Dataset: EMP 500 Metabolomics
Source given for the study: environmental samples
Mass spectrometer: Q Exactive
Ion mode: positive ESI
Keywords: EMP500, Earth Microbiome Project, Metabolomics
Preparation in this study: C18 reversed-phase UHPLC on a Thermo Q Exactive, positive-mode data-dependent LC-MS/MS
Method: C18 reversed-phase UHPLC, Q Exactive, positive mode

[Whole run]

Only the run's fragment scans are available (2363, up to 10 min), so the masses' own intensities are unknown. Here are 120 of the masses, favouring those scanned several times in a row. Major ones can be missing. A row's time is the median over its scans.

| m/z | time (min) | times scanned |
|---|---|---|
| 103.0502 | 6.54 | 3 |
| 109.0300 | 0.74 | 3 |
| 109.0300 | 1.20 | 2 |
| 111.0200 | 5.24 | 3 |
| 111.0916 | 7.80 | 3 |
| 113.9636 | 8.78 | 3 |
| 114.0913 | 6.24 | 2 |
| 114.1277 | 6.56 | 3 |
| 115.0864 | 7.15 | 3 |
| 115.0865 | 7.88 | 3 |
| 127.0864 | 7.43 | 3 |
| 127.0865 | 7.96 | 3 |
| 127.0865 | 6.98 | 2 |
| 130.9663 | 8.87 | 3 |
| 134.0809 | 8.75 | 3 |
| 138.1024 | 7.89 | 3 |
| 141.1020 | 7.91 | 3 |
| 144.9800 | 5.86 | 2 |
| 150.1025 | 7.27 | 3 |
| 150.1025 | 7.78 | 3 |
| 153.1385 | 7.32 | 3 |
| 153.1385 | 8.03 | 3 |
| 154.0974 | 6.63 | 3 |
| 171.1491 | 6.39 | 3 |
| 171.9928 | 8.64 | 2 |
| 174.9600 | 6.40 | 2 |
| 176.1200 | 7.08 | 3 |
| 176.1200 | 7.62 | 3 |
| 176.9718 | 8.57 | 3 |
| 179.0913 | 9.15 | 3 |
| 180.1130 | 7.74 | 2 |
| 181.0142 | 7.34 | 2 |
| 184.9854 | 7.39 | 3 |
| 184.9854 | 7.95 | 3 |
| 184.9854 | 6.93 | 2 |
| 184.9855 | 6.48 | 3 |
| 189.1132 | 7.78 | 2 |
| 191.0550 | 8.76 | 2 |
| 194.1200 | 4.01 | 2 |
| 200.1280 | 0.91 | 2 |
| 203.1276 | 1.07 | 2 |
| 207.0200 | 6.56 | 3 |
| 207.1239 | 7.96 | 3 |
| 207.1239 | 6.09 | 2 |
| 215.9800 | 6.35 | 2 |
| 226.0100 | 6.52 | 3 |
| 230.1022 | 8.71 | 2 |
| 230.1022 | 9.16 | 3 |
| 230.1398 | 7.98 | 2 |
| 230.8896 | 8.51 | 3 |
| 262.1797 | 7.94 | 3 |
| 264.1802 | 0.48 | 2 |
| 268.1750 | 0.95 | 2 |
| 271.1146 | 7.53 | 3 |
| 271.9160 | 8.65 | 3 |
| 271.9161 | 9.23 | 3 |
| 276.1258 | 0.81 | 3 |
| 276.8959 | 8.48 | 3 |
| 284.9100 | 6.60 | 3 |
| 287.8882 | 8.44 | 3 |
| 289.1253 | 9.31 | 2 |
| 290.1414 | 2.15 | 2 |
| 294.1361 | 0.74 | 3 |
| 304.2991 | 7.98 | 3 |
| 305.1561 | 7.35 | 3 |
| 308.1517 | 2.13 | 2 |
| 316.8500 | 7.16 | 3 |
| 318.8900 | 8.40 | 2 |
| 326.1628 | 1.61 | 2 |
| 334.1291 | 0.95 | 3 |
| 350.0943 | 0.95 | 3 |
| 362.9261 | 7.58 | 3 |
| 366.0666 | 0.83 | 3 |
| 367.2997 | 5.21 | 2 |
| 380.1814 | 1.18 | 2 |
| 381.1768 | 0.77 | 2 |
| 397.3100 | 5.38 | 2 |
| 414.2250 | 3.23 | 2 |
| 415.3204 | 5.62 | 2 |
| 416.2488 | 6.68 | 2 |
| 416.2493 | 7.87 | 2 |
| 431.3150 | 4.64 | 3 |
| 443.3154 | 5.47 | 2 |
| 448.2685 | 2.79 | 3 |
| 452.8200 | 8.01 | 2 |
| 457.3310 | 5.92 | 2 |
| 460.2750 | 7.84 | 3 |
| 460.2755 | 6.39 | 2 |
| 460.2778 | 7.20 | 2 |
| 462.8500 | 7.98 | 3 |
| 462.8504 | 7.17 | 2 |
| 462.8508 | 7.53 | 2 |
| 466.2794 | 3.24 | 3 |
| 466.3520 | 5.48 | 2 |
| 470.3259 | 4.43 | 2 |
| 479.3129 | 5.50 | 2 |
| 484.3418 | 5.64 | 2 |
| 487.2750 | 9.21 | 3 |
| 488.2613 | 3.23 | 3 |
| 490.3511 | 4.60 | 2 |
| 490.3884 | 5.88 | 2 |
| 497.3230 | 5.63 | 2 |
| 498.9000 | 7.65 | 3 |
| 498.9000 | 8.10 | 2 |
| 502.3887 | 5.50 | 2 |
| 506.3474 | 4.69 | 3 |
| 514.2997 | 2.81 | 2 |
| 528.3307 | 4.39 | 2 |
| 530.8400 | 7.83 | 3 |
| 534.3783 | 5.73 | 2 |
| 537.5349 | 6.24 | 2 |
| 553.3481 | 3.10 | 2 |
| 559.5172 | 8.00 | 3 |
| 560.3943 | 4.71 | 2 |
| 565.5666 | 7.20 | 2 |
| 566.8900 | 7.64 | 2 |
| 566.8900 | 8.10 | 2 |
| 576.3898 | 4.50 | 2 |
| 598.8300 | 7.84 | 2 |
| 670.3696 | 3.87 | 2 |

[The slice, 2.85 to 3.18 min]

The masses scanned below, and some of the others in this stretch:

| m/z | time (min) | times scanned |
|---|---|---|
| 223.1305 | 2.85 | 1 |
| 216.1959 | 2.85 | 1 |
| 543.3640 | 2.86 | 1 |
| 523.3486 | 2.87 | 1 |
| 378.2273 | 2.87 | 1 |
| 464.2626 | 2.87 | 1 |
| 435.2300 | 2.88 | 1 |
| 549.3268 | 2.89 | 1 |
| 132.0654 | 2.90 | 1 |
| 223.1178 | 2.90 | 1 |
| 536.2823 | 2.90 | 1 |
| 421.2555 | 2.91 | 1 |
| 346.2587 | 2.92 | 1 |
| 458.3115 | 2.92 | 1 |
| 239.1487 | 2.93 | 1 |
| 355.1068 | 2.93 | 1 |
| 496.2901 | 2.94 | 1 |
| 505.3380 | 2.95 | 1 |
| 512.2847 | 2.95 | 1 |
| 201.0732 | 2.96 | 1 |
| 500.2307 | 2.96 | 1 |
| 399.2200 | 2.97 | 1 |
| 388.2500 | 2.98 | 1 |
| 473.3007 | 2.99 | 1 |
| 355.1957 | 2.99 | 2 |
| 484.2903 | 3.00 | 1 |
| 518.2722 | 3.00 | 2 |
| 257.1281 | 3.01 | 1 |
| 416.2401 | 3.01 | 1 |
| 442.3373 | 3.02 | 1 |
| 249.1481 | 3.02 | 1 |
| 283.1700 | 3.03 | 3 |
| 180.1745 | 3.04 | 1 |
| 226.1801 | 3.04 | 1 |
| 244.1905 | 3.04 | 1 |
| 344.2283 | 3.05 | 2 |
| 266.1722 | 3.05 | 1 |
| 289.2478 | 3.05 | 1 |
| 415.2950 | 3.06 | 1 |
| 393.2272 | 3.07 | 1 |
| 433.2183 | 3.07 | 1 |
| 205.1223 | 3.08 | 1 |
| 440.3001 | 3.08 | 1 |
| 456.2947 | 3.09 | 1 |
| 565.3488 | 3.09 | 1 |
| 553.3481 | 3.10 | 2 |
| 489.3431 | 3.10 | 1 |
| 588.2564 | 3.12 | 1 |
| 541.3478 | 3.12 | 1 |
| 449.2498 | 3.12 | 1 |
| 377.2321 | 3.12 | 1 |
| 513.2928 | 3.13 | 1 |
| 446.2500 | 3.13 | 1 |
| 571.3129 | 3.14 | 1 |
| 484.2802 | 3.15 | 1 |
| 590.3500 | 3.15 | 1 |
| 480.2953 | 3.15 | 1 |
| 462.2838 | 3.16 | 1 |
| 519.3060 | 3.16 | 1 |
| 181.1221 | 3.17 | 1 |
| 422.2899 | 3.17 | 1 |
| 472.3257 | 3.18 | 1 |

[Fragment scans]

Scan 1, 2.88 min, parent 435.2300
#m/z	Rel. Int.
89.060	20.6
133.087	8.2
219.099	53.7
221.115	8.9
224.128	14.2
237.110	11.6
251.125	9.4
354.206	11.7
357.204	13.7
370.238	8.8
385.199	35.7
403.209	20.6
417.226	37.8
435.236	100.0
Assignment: By mass alone: 133.087 C6H13O3+, 89.060 C4H9O2+. Commonly read as 133.087 (polyethylene glycol unit), 89.060 (polyethylene glycol unit), though other structures fit. Formula: undetermined. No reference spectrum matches.

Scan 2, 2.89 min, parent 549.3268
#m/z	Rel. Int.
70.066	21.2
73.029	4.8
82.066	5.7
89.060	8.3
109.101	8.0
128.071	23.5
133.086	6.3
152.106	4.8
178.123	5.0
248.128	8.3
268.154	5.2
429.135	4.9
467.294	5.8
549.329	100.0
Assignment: By mass alone: 133.086 C6H13O3+, 128.071 C6H10NO2+, 109.101 C8H13+, 89.060 C4H9O2+, 82.066 C5H8N+, 73.029 C3H5O2+, 70.066 C4H8N+. Commonly read as 133.086 (polyethylene glycol unit), 89.060 (polyethylene glycol unit), 70.066 (proline immonium), though other structures fit. Formula: undetermined. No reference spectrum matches.

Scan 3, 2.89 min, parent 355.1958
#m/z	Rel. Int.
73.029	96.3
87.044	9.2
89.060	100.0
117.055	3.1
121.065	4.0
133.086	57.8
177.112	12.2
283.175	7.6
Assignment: Likely formula C15H30O9 ([M+H]+, ion C15H31O9+). Likely class: Carboxylic acids and derivatives.
Ranked candidates for C15H30O9 [M+H]+:
- O=COCCOCCOCCOCCOCCOCCOCCO (in silico) 0.22
- none of these 0.78
Peak formulas, by exact mass:
- 73.029: C3H5O2+
- 87.044: C4H7O2+
- 89.060: C4H9O2+
- 121.065: C8H9O+
- 133.086: C6H13O3+
- 177.112: C8H17O4+
- 283.175: C12H27O7+ (C3H4O2 lost)

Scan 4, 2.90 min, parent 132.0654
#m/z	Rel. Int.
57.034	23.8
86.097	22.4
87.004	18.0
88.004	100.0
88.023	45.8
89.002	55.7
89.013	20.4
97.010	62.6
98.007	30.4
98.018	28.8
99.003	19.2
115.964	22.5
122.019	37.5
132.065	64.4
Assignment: Best ion formula, uncertain: C5H10NO3+. The call may need more than this one scan. Some main peaks are unassigned, so the spectrum may be mixed.

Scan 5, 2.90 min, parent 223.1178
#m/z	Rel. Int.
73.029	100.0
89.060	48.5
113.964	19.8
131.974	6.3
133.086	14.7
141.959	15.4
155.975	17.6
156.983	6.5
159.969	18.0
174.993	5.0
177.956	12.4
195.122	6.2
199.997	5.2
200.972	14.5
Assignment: [M+H]+ of C9H18O6; best candidate, uncertain: 2-[2-[2-(2-hydroxyethoxy)ethoxy]ethoxy]ethyl formate, O=COCCOCCOCCOCCO. Likely class: Carboxylic acids and derivatives.
Ranked candidates for C9H18O6 [M+H]+:
- 2-[2-[2-(2-hydroxyethoxy)ethoxy]ethoxy]ethyl formate, O=COCCOCCOCCOCCO 0.51
- none of these 0.49
Peak formulas, by exact mass:
- 73.029: C3H5O2+
- 89.060: C4H9O2+
- 133.086: C6H13O3+ (C3H6O3 lost)
- 195.122: C8H19O5+ (CO lost)

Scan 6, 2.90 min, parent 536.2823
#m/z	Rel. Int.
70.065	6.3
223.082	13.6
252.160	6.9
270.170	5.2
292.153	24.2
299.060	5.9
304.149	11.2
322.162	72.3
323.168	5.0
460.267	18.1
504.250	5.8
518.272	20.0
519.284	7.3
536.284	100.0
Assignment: Likely formula C26H43NO9 ([M+Na]+, ion C26H43NNaO9+).
Peak formulas, by exact mass:
- 70.065: C4H8N+
- 223.082: C8H15O7+
- 252.160: C14H22NO3+
- 270.170: C14H24NO4+
- 322.162: C15H25NNaO5+
- 460.267: C24H39NNaO6+ (C2H4O3 lost)
- 518.272: C26H41NNaO8+ (H2O lost)
- 536.284: precursor

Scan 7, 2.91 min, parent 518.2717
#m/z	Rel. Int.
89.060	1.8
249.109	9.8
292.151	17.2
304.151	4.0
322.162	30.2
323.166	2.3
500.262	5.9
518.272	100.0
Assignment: Likely formula C26H41NO8 ([M+Na]+, ion C26H41NNaO8+).
Peak formulas, by exact mass:
- 89.060: C4H9O2+
- 249.109: C12H18NaO4+
- 292.151: C14H23NNaO4+
- 304.151: C15H23NNaO4+
- 322.162: C15H25NNaO5+
- 500.262: C26H39NNaO7+ (H2O lost)
- 518.272: precursor

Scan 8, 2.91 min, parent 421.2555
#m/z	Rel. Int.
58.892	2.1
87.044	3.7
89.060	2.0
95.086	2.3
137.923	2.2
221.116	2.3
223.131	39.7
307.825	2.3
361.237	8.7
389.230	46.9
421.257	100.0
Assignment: Likely formula C22H38O6 ([M+Na]+, ion C22H38NaO6+).
Peak formulas, by exact mass:
- 87.044: C4H7O2+
- 95.086: C7H11+
- 223.131: C11H20NaO3+
- 389.230: C21H34NaO5+ (CH4O lost)
- 421.257: precursor

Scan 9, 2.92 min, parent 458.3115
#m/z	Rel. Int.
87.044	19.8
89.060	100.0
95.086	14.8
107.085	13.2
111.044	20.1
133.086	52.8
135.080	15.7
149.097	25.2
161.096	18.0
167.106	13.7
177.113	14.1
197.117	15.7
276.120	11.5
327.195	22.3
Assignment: Likely formula C24H40O7 ([M+NH4]+, ion C24H44NO7+).
Peak formulas, by exact mass:
- 87.044: C4H7O2+
- 95.086: C7H11+
- 107.085: C8H11+
- 111.044: C6H7O2+
- 135.080: C9H11O+
- 149.097: C10H13O+
- 161.096: C11H13O+
- 167.106: C10H15O2+
- 197.117: C11H17O3+
- 327.195: C21H27O3+

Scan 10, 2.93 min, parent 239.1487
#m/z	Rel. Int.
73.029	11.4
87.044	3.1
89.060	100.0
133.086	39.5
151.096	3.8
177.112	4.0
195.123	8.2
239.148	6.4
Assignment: Likely pentaethylene glycol, OCCOCCOCCOCCOCCO (C10H22O6, [M+H]+). Likely class: Organooxygen compounds.
Ranked candidates for C10H22O6 [M+H]+:
- pentaethylene glycol, OCCOCCOCCOCCOCCO 0.88
- none of these 0.12
Peak formulas, by exact mass:
- 73.029: C3H5O2+
- 89.060: C4H9O2+ (*CCOCCO)
- 133.086: C6H13O3+ (*CCOCCOCCO)
- 195.123: C8H19O5+ (C2H4O lost)
- 239.148: precursor

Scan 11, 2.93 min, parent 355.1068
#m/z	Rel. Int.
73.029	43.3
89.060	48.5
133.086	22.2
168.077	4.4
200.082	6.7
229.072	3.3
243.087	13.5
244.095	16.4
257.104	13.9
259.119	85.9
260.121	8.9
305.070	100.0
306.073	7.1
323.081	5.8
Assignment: Best ion formula, uncertain: C14H19N4O5S+.
Peak formulas, by exact mass:
- 73.029: C3H5O2+
- 89.060: C4H9O2+
- 133.086: C6H13O3+
- 168.077: C7H10N3O2+
- 200.082: C11H10N3O+
- 243.087: C12H11N4O2+
- 244.095: C12H12N4O2+•
- 257.104: C13H13N4O2+
- 259.119: C13H15N4O2+ (CH4O3S lost)
- 305.070: C13H13N4O3S+
- 323.081: C13H15N4O4S+ (CH4O lost)

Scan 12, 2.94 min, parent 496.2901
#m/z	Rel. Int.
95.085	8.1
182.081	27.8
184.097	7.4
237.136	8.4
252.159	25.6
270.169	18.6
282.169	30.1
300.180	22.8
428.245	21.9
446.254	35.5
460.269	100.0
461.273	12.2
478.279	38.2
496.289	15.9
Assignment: Comes out with scan 7, and together they fit one molecule, C26H41NO8, as [M+Na]+ there and [M+H]+ here. That would make the ion C26H42NO8+.
Peak formulas, by exact mass:
- 95.085: C7H11+
- 182.081: C9H12NO3+
- 184.097: C9H14NO3+
- 252.159: C14H22NO3+
- 270.169: C14H24NO4+
- 282.169: C15H24NO4+
- 300.180: C15H26NO5+
- 428.245: C25H34NO5+
- 446.254: C25H36NO6+
- 460.269: C26H38NO6+ (2 H2O lost)
- 478.279: C26H40NO7+ (H2O lost)
- 496.289: precursor

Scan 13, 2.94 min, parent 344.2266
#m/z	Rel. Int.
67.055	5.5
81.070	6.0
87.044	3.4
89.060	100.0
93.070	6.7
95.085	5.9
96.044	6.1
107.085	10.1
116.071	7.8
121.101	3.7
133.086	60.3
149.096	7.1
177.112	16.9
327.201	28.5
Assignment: [M+NH4]+ of C14H30O8: heptaethylene glycol, OCCOCCOCCOCCOCCOCCOCCO. Likely class: Organooxygen compounds.
Ranked candidates for C14H30O8 [M+NH4]+:
- heptaethylene glycol, OCCOCCOCCOCCOCCOCCOCCO 0.91
- none of these 0.09
Peak formulas, by exact mass:
- 67.055: C5H7+
- 81.070: C6H9+
- 89.060: C4H9O2+ (*CCOCCO)
- 93.070: C7H9+
- 95.085: C7H11+
- 107.085: C8H11+
- 133.086: C6H13O3+ (*CCOCCOCCO)
- 149.096: C10H13O+
- 177.112: C8H17O4+ (*CCOCCOCCOCCO)
- 327.201: C14H31O8+ (NH3 lost)

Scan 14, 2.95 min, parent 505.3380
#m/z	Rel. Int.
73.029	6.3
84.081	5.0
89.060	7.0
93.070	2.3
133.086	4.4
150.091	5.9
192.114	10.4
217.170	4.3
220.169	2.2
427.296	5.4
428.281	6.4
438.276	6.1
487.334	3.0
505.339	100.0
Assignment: By mass alone: 150.091 C9H12NO+, 133.086 C6H13O3+, 93.070 C7H9+, 89.060 C4H9O2+, 84.081 C5H10N+, 73.029 C3H5O2+. Commonly read as 133.086 (polyethylene glycol unit), 89.060 (polyethylene glycol unit), 84.081 (lysine or pipecolate immonium), though other structures fit. Formula: undetermined. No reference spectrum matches.

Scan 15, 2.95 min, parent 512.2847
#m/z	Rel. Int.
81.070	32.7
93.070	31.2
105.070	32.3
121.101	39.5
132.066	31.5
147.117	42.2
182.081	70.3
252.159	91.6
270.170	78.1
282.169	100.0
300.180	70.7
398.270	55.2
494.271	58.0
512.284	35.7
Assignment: The ion is best explained as C26H42NO9+.
Peak formulas, by exact mass:
- 81.070: C6H9+
- 93.070: C7H9+
- 105.070: C8H9+
- 121.101: C9H13+
- 132.066: C5H10NO3+
- 147.117: C11H15+
- 182.081: C9H12NO3+
- 252.159: C14H22NO3+
- 270.170: C14H24NO4+
- 282.169: C15H24NO4+
- 300.180: C15H26NO5+
- 398.270: C25H36NO3+
- 512.284: precursor

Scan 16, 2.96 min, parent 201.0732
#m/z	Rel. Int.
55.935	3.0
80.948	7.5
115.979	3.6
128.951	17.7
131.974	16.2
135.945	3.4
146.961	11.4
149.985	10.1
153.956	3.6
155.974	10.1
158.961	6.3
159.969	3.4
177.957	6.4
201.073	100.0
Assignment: Likely inorganic or metal-containing ion.

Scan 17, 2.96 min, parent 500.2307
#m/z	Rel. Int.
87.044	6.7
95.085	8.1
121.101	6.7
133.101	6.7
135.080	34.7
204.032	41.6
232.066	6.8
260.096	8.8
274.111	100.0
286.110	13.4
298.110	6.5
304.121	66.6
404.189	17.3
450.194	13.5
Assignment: The ion is C24H38NO8S+.
Peak formulas, by exact mass:
- 87.044: C4H7O2+
- 95.085: C7H11+
- 121.101: C9H13+
- 133.101: C10H13+
- 135.080: C9H11O+
- 204.032: C7H10NO4S+
- 260.096: C11H18NO4S+
- 274.111: C12H20NO4S+
- 286.110: C13H20NO4S+
- 298.110: C14H20NO4S+
- 304.121: C13H22NO5S+
- 404.189: C22H30NO4S+
- 450.194: C23H32NO6S+

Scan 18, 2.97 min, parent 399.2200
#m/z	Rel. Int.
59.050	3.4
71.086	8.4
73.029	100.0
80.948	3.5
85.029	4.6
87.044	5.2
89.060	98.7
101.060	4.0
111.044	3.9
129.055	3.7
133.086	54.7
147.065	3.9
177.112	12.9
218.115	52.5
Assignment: Likely formula C17H34O10 ([M+H]+, ion C17H35O10+).
Ranked candidates for C17H34O10 [M+H]+:
- O=COCCOCCOCCOCCOCCOCCOCCOCCO (in silico) 0.17
- O=C(O)CCOCCOCCOCCOCCOCCOCCOCCO 0.15
- none of these 0.68
Peak formulas, by exact mass:
- 71.086: C5H11+
- 73.029: C3H5O2+
- 85.029: C4H5O2+
- 87.044: C4H7O2+
- 89.060: C4H9O2+
- 101.060: C5H9O2+
- 133.086: C6H13O3+
- 177.112: C8H17O4+

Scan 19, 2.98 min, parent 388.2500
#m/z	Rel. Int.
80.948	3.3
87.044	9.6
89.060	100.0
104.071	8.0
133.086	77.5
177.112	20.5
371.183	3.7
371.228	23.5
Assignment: By mass alone: 133.086 C6H13O3+, 104.071 C4H10NO2+, 89.060 C4H9O2+, 87.044 C4H7O2+. Commonly read as 133.086 (polyethylene glycol unit), 89.060 (polyethylene glycol unit), though other structures fit. Candidate ion formulas, none certain: C20H38NO4S+, score 0.16. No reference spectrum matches.

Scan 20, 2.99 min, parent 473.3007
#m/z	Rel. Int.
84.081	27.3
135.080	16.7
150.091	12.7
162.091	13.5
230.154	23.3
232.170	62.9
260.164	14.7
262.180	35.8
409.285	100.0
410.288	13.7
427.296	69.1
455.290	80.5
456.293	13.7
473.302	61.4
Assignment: Likely formula C27H40N2O5 ([M+H]+, ion C27H41N2O5+).
Peak formulas, by exact mass:
- 84.081: C5H10N+
- 135.080: C9H11O+
- 150.091: C9H12NO+
- 162.091: C10H12NO+
- 230.154: C15H20NO+
- 232.170: C15H22NO+
- 260.164: C16H22NO2+
- 262.180: C16H24NO2+
- 409.285: C26H37N2O2+ (CH2O2 + H2O lost)
- 427.296: C26H39N2O3+ (CH2O2 lost)
- 455.290: C27H39N2O4+ (H2O lost)
- 473.302: precursor

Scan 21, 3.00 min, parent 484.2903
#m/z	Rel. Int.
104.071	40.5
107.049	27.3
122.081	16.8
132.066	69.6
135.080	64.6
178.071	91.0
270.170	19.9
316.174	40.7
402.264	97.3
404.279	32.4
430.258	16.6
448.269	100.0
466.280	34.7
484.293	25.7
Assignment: The ion is C25H42NO8+.
Peak formulas, by exact mass:
- 104.071: C4H10NO2+
- 107.049: C7H7O+
- 122.081: C4H12NO3+
- 132.066: C5H10NO3+
- 135.080: C9H11O+
- 178.071: C6H12NO5+
- 270.170: C14H24NO4+
- 316.174: C15H26NO6+
- 402.264: C24H36NO4+
- 404.279: C24H38NO4+ (CH4O4 lost)
- 430.258: C25H36NO5+ (3 H2O lost)
- 448.269: C25H38NO6+ (2 H2O lost)
- 466.280: C25H40NO7+ (H2O lost)
- 484.293: precursor

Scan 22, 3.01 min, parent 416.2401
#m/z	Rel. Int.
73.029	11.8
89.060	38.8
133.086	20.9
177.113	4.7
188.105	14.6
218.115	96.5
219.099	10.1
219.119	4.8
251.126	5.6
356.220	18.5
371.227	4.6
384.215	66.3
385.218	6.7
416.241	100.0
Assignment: Likely formula C22H35NO5 ([M+Na]+, ion C22H35NNaO5+).
Peak formulas, by exact mass:
- 73.029: C3H5O2+
- 188.105: C10H15NNaO+
- 218.115: C11H17NNaO2+
- 219.099: C11H16NaO3+
- 251.126: C12H20NaO4+
- 356.220: C20H31NNaO3+ (C2H4O2 lost)
- 384.215: C21H31NNaO4+ (CH4O lost)
- 416.241: precursor

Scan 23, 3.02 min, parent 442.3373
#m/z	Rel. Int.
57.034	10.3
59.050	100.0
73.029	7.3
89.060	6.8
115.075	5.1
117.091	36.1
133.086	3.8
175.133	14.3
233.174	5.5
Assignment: Likely PPG (7), CC(O)COC(C)COC(C)COC(C)COC(C)COC(C)COC(C)CO (C21H44O8, [M+NH4]+). Likely class: Organooxygen compounds.
Ranked candidates for C21H44O8 [M+NH4]+:
- PPG (7), CC(O)COC(C)COC(C)COC(C)COC(C)COC(C)COC(C)CO 0.85
- CC(O)COCC(C)OCC(C)OCC(C)OCC(C)OCC(C)OCC(C)O 0.03
- none of these 0.12
Peak formulas, by exact mass:
- 57.034: C3H5O+
- 59.050: C3H7O+
- 73.029: C3H5O2+
- 89.060: C4H9O2+ (*COC(C)CO)
- 115.075: C6H11O2+
- 117.091: C6H13O2+
- 175.133: C9H19O3+
- 233.174: C12H25O4+

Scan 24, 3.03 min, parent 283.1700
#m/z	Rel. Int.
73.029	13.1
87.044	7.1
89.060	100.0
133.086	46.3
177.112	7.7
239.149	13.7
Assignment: By mass alone: 133.086 C6H13O3+, 89.060 C4H9O2+, 87.044 C4H7O2+, 73.029 C3H5O2+. Commonly read as 133.086 (polyethylene glycol unit), 89.060 (polyethylene glycol unit), though other structures fit. Formula: undetermined. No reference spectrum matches.

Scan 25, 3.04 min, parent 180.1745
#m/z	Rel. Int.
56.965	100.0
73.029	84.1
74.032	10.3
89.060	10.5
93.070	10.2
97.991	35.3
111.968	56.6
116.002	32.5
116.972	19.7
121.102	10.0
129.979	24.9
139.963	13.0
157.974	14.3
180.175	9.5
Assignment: The ion is C12H22N+. A better scan would help confirm this. Some main peaks are unassigned, so the spectrum may be mixed.

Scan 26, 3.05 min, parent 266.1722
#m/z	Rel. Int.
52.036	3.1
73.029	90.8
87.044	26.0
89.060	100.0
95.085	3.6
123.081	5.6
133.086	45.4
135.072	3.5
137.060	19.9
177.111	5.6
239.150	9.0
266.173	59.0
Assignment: By mass alone: 133.086 C6H13O3+, 89.060 C4H9O2+, 87.044 C4H7O2+, 73.029 C3H5O2+. Commonly read as 133.086 (polyethylene glycol unit), 89.060 (polyethylene glycol unit), though other structures fit. Candidate ion formulas, none certain: C13H25NNaO3+, score 0.09. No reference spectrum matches.

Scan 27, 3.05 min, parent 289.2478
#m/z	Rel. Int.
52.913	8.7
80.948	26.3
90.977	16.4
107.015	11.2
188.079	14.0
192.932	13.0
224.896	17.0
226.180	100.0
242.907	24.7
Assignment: Best ion formula, uncertain: C15H33N2O3+. A better scan would help confirm this.

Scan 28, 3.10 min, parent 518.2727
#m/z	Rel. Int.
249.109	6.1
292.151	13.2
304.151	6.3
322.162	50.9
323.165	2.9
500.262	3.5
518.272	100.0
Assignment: Likely formula C26H41NO8 ([M+Na]+, ion C26H41NNaO8+).
Peak formulas, by exact mass:
- 249.109: C12H18NaO4+
- 292.151: C14H23NNaO4+
- 304.151: C15H23NNaO4+
- 322.162: C15H25NNaO5+
- 500.262: C26H39NNaO7+ (H2O lost)
- 518.272: precursor

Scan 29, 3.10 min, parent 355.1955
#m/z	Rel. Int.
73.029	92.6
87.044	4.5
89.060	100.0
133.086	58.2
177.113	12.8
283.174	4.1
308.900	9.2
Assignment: Likely formula C15H30O9 ([M+H]+, ion C15H31O9+). Likely class: Carboxylic acids and derivatives.
Ranked candidates for C15H30O9 [M+H]+:
- O=COCCOCCOCCOCCOCCOCCOCCO (in silico) 0.22
- none of these 0.78
Peak formulas, by exact mass:
- 73.029: C3H5O2+
- 87.044: C4H7O2+
- 89.060: C4H9O2+
- 133.086: C6H13O3+
- 177.113: C8H17O4+
- 283.174: C12H27O7+ (C3H4O2 lost)

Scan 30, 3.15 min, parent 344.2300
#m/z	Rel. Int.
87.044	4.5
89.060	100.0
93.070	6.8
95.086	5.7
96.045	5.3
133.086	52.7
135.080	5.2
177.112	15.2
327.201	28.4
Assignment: [M+NH4]+ of C14H30O8: heptaethylene glycol, OCCOCCOCCOCCOCCOCCOCCO. Likely class: Organooxygen compounds.
Ranked candidates for C14H30O8 [M+NH4]+:
- heptaethylene glycol, OCCOCCOCCOCCOCCOCCOCCO 0.93
- none of these 0.07
Peak formulas, by exact mass:
- 87.044: C4H7O2+
- 89.060: C4H9O2+ (*CCOCCO)
- 93.070: C7H9+
- 95.086: C7H11+
- 133.086: C6H13O3+ (*CCOCCOCCO)
- 135.080: C9H11O+
- 177.112: C8H17O4+ (*CCOCCOCCOCCO)
- 327.201: C14H31O8+ (NH3 lost)

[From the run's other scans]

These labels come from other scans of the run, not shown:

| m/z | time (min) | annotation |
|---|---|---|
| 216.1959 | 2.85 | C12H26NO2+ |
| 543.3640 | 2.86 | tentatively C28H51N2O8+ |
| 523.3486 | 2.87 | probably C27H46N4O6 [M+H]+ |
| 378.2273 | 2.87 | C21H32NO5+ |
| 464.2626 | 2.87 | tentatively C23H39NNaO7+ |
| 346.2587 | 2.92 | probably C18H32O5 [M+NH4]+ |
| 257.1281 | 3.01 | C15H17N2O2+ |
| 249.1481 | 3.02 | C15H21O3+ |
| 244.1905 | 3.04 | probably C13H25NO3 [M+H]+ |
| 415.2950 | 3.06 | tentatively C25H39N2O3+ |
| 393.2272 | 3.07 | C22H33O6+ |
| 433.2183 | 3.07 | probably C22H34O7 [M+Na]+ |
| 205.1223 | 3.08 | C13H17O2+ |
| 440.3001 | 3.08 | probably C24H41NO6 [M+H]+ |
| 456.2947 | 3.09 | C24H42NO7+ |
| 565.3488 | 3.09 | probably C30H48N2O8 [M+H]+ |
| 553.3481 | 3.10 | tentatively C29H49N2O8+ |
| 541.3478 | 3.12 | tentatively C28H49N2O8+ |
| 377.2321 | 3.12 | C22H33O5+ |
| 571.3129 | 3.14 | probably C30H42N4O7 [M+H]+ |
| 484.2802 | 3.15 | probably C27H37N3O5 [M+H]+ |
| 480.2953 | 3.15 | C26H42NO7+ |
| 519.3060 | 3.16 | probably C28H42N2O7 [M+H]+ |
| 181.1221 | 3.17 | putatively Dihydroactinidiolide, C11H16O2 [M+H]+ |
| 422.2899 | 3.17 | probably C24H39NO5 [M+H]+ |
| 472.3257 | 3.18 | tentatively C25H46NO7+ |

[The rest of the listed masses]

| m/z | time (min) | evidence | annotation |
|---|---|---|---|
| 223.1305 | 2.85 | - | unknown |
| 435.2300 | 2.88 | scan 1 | unknown |
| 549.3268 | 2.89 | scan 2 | unknown |
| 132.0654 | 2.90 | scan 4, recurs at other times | tentatively C5H10NO3+ (the spectrum may be mixed) (perhaps background, or a peak's tail) |
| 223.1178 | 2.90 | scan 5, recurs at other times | tentatively 2-[2-[2-(2-hydroxyethoxy)ethoxy]ethoxy]ethyl formate, C9H18O6 [M+H]+, usually a lab contaminant (perhaps background, or a peak's tail) |
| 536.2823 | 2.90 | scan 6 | probably C26H43NO9 [M+Na]+ |
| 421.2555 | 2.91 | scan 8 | probably C22H38O6 [M+Na]+ |
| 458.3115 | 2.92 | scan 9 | probably C24H40O7 [M+NH4]+ |
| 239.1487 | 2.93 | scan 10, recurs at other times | likely pentaethylene glycol, C10H22O6 [M+H]+, usually a lab contaminant (perhaps background, or a peak's tail) |
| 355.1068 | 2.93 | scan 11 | tentatively C14H19N4O5S+ |
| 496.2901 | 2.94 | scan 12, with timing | probably [M+H]+ of the molecule that gives 518.2722 (C26H41NO8) |
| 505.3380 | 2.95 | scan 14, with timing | probably [M+H-H2O]+ of the molecule that gives 523.3486 (C27H46N4O6) |
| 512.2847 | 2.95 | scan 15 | C26H42NO9+ |
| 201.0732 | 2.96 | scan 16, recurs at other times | probably an inorganic or metal-containing ion (perhaps background, or a peak's tail) |
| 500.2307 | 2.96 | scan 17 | C24H38NO8S+ |
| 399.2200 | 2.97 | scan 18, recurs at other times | probably C17H34O10 [M+H]+ (perhaps background, or a peak's tail) |
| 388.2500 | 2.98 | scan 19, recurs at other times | unknown (perhaps background, or a peak's tail) |
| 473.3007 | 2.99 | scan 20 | probably C27H40N2O5 [M+H]+ |
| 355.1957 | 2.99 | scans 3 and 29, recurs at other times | probably C15H30O9 [M+H]+ (perhaps background, or a peak's tail) |
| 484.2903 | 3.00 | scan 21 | C25H42NO8+ |
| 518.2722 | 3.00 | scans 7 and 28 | probably C26H41NO8 [M+Na]+ |
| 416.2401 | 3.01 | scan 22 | probably C22H35NO5 [M+Na]+ |
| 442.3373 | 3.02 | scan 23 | likely PPG (7), C21H44O8 [M+NH4]+, usually a lab contaminant |
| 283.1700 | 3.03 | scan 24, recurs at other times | unknown (perhaps background, or a peak's tail) |
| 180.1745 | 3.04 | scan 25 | probably C12H22N+ (the spectrum may be mixed) |
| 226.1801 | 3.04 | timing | probably [M+H-H2O]+ of the molecule that gives 244.1905 (C13H25NO3) |
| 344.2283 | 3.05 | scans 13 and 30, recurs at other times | heptaethylene glycol, C14H30O8 [M+NH4]+, usually a lab contaminant (perhaps background, or a peak's tail) |
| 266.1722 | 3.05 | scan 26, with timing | probably [M+Na]+ of the molecule that gives 244.1905 (C13H25NO3) |
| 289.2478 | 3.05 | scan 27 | tentatively C15H33N2O3+ |
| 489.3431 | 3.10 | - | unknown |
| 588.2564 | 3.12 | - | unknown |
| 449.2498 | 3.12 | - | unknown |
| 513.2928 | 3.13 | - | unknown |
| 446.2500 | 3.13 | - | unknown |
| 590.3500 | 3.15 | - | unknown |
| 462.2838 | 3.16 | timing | probably [M+Na]+ of the molecule that gives 440.3001 (C24H41NO6) |

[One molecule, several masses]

- At 2.87 min, 2 masses probably come from one molecule, C27H46N4O6: 523.3486 [M+H]+ and 505.3380 [M+H-H2O]+.
- At 3.00 min, 2 masses probably come from one molecule, C26H41NO8: 518.2722 [M+Na]+ and 496.2901 [M+H]+.
- At 3.04 min, 3 masses probably come from one molecule, C13H25NO3: 244.1905 [M+H]+, 266.1722 [M+Na]+ and 226.1801 [M+H-H2O]+.
- At 3.08 min, 2 masses probably come from one molecule, C24H41NO6: 440.3001 [M+H]+ and 462.2838 [M+Na]+.